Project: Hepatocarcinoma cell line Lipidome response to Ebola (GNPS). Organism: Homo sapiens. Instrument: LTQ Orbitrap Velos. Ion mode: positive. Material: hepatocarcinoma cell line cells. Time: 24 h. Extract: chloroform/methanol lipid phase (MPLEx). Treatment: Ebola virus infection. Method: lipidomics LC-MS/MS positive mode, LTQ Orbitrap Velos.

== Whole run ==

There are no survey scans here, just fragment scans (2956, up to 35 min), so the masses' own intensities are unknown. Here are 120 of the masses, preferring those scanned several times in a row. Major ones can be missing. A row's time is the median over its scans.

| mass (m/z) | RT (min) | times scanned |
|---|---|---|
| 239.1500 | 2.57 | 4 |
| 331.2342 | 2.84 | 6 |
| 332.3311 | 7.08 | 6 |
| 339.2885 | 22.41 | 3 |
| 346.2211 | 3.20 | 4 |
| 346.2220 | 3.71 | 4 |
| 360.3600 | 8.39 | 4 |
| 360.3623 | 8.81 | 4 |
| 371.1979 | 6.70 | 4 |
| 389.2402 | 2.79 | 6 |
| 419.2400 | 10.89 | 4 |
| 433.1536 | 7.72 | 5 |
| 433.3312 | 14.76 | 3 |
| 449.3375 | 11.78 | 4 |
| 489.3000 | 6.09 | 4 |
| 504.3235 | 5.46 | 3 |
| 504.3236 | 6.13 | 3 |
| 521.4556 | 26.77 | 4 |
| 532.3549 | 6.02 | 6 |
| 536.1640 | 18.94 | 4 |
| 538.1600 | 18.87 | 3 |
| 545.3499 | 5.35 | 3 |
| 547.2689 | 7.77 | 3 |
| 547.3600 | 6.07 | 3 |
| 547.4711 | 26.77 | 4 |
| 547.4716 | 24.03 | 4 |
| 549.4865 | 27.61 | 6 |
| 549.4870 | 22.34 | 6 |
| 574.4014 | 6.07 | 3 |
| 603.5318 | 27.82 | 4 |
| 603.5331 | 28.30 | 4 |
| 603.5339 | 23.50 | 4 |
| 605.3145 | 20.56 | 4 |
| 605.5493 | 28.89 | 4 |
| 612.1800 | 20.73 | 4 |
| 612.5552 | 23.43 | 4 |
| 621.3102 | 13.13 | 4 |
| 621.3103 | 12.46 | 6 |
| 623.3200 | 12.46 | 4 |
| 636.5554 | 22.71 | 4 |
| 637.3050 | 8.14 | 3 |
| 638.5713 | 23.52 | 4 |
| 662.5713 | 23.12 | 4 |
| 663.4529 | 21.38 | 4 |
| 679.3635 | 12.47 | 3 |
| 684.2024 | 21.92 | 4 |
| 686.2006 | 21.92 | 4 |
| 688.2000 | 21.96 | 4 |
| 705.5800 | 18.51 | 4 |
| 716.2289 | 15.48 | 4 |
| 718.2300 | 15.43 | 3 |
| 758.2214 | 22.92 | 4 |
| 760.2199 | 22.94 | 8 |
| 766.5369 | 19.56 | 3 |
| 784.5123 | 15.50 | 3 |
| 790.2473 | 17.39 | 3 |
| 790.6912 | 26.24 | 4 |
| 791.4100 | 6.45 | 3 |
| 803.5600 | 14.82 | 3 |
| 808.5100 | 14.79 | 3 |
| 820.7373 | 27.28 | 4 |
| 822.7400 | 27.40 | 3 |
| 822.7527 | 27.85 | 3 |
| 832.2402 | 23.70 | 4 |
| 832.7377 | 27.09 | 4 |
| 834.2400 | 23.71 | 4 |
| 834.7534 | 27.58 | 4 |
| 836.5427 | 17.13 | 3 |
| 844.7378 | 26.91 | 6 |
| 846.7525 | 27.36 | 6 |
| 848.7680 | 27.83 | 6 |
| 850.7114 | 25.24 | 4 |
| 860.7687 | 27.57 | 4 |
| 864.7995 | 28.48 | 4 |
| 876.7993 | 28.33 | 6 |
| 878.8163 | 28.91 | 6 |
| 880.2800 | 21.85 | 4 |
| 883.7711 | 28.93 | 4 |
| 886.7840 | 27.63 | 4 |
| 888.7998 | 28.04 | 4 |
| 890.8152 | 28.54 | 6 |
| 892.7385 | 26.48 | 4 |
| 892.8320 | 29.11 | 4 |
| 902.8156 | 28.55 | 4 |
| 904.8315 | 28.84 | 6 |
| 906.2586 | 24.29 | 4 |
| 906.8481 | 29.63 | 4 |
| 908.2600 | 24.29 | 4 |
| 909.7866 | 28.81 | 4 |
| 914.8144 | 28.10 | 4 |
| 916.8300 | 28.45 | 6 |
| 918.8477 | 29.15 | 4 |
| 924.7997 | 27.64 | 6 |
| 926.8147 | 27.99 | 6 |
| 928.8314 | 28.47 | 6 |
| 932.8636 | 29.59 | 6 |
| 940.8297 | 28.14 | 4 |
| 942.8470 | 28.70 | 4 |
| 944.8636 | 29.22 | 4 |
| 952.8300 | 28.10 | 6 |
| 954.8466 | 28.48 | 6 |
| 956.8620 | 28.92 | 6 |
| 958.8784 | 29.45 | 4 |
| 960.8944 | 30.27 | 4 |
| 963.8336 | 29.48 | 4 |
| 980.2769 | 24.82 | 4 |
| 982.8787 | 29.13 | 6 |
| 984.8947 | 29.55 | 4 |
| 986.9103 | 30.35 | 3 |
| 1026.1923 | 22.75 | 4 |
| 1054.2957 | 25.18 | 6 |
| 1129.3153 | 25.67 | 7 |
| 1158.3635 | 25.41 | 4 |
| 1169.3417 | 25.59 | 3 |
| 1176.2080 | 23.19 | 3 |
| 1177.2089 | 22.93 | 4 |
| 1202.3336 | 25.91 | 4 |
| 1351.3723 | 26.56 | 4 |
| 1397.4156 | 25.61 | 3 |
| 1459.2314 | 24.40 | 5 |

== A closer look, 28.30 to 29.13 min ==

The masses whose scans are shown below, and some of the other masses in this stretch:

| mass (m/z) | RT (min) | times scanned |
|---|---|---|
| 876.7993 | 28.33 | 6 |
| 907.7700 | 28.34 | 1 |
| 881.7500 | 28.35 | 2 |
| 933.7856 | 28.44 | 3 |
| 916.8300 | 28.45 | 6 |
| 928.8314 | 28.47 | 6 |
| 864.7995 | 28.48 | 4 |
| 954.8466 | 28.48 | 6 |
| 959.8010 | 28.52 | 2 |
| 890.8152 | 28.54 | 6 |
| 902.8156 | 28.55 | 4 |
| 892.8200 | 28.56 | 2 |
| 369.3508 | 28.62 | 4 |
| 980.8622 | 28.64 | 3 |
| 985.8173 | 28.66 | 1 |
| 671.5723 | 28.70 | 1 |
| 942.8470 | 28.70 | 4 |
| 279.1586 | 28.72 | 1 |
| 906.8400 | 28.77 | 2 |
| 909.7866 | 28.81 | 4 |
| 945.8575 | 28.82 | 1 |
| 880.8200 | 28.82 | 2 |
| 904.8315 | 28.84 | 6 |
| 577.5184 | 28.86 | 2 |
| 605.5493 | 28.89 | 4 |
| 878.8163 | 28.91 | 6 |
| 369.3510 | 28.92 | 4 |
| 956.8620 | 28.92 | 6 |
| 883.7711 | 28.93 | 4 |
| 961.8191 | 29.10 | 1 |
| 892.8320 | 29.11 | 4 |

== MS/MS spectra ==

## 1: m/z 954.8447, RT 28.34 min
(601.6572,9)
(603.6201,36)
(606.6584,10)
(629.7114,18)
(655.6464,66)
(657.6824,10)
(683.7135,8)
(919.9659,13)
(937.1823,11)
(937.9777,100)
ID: Best ion formula, uncertain: C61H112NO6+. A better scan would help confirm this.

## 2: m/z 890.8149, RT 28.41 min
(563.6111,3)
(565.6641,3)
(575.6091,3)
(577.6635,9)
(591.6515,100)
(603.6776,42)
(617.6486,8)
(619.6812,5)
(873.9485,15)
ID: Composition C56H108NO6+; not identified further. A better scan would help confirm this.

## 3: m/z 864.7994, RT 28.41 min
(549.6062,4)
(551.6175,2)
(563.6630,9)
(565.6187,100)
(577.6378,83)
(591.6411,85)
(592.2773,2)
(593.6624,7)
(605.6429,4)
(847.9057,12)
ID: Composition C54H106NO6+; not identified further. A better scan would help confirm this.

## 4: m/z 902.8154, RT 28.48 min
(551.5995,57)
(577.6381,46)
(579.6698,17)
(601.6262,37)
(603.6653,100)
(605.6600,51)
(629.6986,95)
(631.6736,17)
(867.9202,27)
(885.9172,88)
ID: Composition C57H108NO6+; not identified further.

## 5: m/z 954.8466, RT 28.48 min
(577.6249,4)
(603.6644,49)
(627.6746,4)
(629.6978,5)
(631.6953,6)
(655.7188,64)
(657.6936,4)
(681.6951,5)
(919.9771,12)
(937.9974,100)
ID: Best ion formula, uncertain: C61H112NO6+. A better scan would help confirm this.

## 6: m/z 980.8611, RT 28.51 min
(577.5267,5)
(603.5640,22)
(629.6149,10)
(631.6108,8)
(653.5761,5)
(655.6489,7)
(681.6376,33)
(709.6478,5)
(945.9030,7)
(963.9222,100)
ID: Best ion formula, uncertain: C63H114NO6+. Much of the strong signal is not assigned to this ion.

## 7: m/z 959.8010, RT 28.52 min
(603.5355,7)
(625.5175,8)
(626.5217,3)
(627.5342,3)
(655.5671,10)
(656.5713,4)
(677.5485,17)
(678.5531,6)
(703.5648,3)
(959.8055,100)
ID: Best ion formula, uncertain: C61H108NaO6+.
Peaks: 603.5355 = C39H71O4+; 655.5671 = C43H75O4+; 703.5648 = C45H76NaO4+; 959.8055 = C61H108NaO6+ precursor

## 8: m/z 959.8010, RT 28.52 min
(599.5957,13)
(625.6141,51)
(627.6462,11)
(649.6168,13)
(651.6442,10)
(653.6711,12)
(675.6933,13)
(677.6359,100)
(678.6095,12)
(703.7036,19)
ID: Composition C61H108NaO6+; not identified further. This ion alone may not settle the call.

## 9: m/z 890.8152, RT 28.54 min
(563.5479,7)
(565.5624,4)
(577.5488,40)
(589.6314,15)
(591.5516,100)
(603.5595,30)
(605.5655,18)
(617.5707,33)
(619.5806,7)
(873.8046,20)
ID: Best ion formula, uncertain: C56H108NO6+. A better scan would help confirm this.

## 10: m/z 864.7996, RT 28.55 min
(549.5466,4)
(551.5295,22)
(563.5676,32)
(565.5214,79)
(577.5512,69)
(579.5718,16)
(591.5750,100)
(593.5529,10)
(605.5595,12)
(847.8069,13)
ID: Best ion formula, uncertain: C54H106NO6+.

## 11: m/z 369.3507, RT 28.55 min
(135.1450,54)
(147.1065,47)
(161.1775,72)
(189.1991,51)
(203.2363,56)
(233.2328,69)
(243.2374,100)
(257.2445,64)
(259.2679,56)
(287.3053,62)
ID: Composition C27H45+; not identified further. A better scan would help confirm this. Much of the strong signal is not assigned to this ion.

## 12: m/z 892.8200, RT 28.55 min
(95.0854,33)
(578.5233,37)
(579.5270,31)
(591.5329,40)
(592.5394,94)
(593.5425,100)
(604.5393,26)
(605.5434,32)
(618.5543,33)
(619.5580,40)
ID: Best ion formula, uncertain: C56H108NO6+. The selected precursor is its M+2 isotope peak.

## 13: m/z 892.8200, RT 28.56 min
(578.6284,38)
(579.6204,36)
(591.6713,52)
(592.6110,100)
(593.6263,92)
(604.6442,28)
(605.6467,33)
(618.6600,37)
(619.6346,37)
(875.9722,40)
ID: Composition C56H108NO6+; not identified further. The selected precursor is its M+2 isotope peak.

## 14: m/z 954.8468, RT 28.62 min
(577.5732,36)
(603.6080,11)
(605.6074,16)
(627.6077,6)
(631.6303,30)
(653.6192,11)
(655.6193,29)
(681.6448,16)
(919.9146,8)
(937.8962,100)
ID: Best ion formula, uncertain: C61H112NO6+.

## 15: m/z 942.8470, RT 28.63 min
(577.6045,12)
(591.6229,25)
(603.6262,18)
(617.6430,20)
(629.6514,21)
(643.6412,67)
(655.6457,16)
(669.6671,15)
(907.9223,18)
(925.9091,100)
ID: Best ion formula, uncertain: C60H112NO6+. A better scan would help confirm this.

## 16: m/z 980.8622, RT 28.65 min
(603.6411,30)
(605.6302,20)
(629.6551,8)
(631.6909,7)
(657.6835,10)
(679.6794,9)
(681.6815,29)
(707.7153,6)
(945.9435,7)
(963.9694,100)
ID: Best ion formula, uncertain: C63H114NO6+. A better scan would help confirm this. Much of the strong signal is not assigned to this ion.

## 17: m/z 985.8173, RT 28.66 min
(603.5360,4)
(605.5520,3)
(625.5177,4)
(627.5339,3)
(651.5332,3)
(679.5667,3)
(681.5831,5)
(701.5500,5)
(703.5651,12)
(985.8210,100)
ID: Likely formula C63H110O6 ([M+Na]+, ion C63H110NaO6+). Class: Glycerolipids.
Peaks: 603.5360 = C39H71O4+; 605.5520 = C39H73O4+; 681.5831 = C45H77O4+; 701.5500 = C45H74NaO4+; 985.8210 = C63H110NaO6+ precursor

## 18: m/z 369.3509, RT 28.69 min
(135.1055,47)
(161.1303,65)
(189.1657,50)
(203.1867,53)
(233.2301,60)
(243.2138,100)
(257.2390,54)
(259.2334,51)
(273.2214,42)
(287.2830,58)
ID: Best ion formula, uncertain: C27H45+. A better scan would help confirm this. Much of the strong signal is not assigned to this ion.

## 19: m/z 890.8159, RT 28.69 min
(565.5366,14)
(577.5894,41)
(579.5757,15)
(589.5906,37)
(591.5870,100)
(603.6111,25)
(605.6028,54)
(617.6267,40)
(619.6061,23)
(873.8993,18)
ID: Best ion formula, uncertain: C56H108NO6+.

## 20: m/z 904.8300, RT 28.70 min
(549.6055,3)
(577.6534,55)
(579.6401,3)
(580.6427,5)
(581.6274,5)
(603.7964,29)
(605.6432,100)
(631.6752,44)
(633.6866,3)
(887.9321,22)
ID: Composition C57H110NO6+; not identified further. A better scan would help confirm this.

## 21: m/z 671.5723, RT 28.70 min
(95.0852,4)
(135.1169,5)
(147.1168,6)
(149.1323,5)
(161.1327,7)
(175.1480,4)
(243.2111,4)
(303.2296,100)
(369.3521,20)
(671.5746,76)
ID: Tentatively the lipid CE 18:2 (C45H76O2, [M+Na]+).
Peaks: 95.0852 = C7H11+; 135.1169 = C10H15+; 147.1168 = C11H15+; 149.1323 = C11H17+; 161.1327 = C12H17+; 175.1480 = C13H19+; 303.2296 = C18H32NaO2+; 369.3521 = C27H45+; 671.5746 = C45H76NaO2+ precursor

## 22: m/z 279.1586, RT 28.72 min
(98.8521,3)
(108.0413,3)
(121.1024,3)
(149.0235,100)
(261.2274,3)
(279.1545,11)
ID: Likely formula C16H22O4 ([M+H]+, ion C16H23O4+). Class: Benzene and substituted derivatives.
Peaks: 149.0235 = C8H5O3+

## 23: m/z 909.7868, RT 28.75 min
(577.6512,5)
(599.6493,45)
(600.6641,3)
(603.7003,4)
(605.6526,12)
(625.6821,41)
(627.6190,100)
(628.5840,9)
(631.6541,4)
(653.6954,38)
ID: Composition C57H106NaO6+; not identified further. A better scan would help confirm this.

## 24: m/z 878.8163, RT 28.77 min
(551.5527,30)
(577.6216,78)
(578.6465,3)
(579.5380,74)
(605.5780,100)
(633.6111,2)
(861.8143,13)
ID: Composition C55H108NO6+; not identified further. A better scan would help confirm this.

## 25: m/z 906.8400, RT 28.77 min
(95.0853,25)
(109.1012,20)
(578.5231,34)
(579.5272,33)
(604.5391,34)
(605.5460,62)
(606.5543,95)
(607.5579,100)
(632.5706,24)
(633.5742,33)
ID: Best ion formula, uncertain: C57H110NO6+. The selected precursor is its M+2 isotope peak.

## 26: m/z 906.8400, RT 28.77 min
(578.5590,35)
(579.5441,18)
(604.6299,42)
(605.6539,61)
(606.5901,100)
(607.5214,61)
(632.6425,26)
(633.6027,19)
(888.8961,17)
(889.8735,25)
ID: Best ion formula, uncertain: C57H110NO6+. The selected precursor is its M+2 isotope peak.

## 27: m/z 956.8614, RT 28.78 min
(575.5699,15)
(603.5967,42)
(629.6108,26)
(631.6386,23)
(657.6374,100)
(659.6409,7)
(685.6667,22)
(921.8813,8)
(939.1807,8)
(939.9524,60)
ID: Best ion formula, uncertain: C61H114NO6+.
Peaks: 631.6386 = C43H83O2+; 657.6374 = C41H85O5+

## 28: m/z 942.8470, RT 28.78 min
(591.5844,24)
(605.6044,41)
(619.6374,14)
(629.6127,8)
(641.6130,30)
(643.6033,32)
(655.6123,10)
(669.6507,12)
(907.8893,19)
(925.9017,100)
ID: Best ion formula, uncertain: C60H112NO6+. Class: Glycerolipids.
Peaks: 591.5844 = C43H75+; 605.6044 = C44H77+; 619.6374 = C42H83O2+; 641.6130 = C43H79NO2+•; 643.6033 = C43H79O3+

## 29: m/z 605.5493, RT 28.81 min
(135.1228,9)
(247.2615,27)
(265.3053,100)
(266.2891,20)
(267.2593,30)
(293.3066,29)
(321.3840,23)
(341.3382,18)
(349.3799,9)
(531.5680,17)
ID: Best ion formula, uncertain: C39H73O4+. A better scan would help confirm this.

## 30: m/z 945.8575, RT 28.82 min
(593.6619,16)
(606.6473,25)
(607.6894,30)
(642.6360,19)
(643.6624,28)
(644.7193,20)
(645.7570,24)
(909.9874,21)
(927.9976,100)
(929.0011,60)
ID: Best ion formula, uncertain: C59H113N2O6+. This ion alone may not settle the call.

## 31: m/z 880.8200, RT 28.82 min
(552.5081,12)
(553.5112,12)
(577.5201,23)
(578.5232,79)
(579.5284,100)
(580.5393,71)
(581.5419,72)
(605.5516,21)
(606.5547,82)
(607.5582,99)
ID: Best ion formula, uncertain: C55H108NO6+. The selected precursor is its M+2 isotope peak.

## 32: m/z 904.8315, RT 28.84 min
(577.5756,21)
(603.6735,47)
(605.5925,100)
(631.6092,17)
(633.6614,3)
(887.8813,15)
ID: Composition C57H110NO6+; not identified further. A better scan would help confirm this.

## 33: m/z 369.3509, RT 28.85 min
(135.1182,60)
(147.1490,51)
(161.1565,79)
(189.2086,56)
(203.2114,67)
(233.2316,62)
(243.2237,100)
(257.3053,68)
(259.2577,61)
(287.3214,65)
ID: Best ion formula, uncertain: C27H45+. A better scan would help confirm this. Much of the strong signal is not assigned to this ion.

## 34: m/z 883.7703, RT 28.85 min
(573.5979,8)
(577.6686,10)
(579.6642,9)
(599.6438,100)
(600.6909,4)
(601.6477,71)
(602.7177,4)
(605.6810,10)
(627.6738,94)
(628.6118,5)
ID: Composition C55H104NaO6+; not identified further. A better scan would help confirm this.

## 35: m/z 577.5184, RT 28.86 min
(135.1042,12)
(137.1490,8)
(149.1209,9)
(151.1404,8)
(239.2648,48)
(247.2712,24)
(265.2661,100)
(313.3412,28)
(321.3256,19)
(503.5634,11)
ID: Composition C37H69O4+; not identified further. A better scan would help confirm this.

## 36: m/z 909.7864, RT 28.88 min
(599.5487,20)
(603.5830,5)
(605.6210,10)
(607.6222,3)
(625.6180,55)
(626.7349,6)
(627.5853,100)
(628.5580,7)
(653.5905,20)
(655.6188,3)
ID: Composition C57H106NaO6+; not identified further. A better scan would help confirm this.

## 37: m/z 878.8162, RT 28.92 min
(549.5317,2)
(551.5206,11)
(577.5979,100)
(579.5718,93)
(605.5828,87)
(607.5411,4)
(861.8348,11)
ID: Composition C55H108NO6+; not identified further. A better scan would help confirm this.

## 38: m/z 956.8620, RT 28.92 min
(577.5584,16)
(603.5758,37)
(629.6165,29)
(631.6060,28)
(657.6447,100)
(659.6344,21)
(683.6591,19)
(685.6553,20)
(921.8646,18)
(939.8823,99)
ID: Composition C61H114NO6+; not identified further.

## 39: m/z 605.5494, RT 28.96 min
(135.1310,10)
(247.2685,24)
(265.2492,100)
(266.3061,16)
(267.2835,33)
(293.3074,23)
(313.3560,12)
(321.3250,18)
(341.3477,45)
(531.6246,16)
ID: Best ion formula, uncertain: C39H73O4+.

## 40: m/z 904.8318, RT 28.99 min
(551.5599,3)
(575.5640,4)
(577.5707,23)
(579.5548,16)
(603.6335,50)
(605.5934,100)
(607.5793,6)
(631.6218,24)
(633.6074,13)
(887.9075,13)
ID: Composition C57H110NO6+; not identified further. A better scan would help confirm this.

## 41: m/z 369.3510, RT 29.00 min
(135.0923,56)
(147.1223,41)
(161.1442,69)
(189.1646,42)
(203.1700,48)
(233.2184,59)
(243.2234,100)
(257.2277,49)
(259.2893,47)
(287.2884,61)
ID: Best ion formula, uncertain: C27H45+. A better scan would help confirm this. Much of the strong signal is not assigned to this ion.

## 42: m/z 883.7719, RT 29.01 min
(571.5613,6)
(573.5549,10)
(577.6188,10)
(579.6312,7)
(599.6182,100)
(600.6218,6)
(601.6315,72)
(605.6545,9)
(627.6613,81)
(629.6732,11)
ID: Composition C55H104NaO6+; not identified further. A better scan would help confirm this.

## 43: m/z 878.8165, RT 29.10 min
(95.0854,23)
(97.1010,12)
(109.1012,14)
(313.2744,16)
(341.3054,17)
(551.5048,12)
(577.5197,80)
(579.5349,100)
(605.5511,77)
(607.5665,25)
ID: Lipid: TG 52:1 (C55H104O6, [M+NH4]+).
Peaks: 95.0854 = C7H11+; 97.1010 = C7H13+; 109.1012 = C8H13+; 313.2744 = C19H37O3+; 341.3054 = C21H41O3+; 551.5048 = C35H67O4+; 577.5197 = C37H69O4+; 579.5349 = C37H71O4+; 605.5511 = C39H73O4+; 607.5665 = C39H75O4+

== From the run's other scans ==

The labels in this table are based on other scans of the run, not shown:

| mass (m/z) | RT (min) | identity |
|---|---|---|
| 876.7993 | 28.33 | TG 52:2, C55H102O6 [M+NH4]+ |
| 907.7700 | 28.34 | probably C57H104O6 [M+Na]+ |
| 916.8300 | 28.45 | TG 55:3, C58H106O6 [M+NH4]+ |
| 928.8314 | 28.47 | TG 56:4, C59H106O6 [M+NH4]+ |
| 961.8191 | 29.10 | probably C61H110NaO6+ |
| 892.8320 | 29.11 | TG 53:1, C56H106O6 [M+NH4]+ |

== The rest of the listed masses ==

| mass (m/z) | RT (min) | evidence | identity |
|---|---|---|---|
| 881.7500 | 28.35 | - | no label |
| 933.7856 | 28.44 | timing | probably [M+Na]+ of the molecule that gives 928.8314 (TG 56:4) |
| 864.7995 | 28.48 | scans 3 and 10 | probably C54H106NO6+ |
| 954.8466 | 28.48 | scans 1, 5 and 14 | tentatively C61H112NO6+ |
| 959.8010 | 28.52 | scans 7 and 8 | tentatively C61H108NaO6+ |
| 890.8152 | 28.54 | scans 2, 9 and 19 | probably C56H108NO6+ |
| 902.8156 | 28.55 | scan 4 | probably C57H108NO6+ |
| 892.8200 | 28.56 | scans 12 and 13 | perhaps an isotope peak of C56H108NO6+ |
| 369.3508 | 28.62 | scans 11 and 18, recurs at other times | probably C27H45+ (the spectrum may be mixed) (perhaps background, or a peak's tail) |
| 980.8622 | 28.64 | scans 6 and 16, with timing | probably [M+NH4]+ of the molecule that gives 985.8173 (C63H110O6) |
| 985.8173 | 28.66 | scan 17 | probably C63H110O6 [M+Na]+ |
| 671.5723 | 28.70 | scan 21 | tentatively CE 18:2, C45H76O2 [M+Na]+ |
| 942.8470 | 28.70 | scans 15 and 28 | tentatively C60H112NO6+ |
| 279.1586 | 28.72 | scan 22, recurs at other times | probably C16H22O4 [M+H]+ (perhaps background, or a peak's tail) |
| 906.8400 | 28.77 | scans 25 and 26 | perhaps an isotope peak of C57H110NO6+ |
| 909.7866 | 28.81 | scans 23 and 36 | probably C57H106NaO6+ |
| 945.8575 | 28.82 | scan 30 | tentatively C59H113N2O6+ |
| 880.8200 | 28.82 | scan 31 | perhaps an isotope peak of C55H108NO6+ |
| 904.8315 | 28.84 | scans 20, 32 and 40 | probably C57H110NO6+ |
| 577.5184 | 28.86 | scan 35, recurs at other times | probably C37H69O4+ (perhaps background, or a peak's tail) |
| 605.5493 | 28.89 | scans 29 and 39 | tentatively C39H73O4+ |
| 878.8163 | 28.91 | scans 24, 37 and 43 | TG 52:1, C55H104O6 [M+NH4]+ |
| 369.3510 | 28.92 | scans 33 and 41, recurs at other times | tentatively C27H45+ (the spectrum may be mixed) (perhaps background, or a peak's tail) |
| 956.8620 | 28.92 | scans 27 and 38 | tentatively C61H114NO6+ |
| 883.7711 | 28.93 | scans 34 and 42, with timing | probably [M+Na]+ of the molecule that gives 878.8163 (TG 52:1) |

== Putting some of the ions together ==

- At 28.47 min, 2 masses probably come from one molecule, TG 56:4 (C59H106O6): 928.8314 [M+NH4]+ and 933.7856 [M+Na]+.
- At 28.66 min, 2 masses probably come from one molecule, C63H110O6: 985.8173 [M+Na]+ and 980.8622 [M+NH4]+.
- At 28.91 min, 2 masses probably come from one molecule, TG 52:1 (C55H104O6): 878.8163 [M+NH4]+ and 883.7711 [M+Na]+.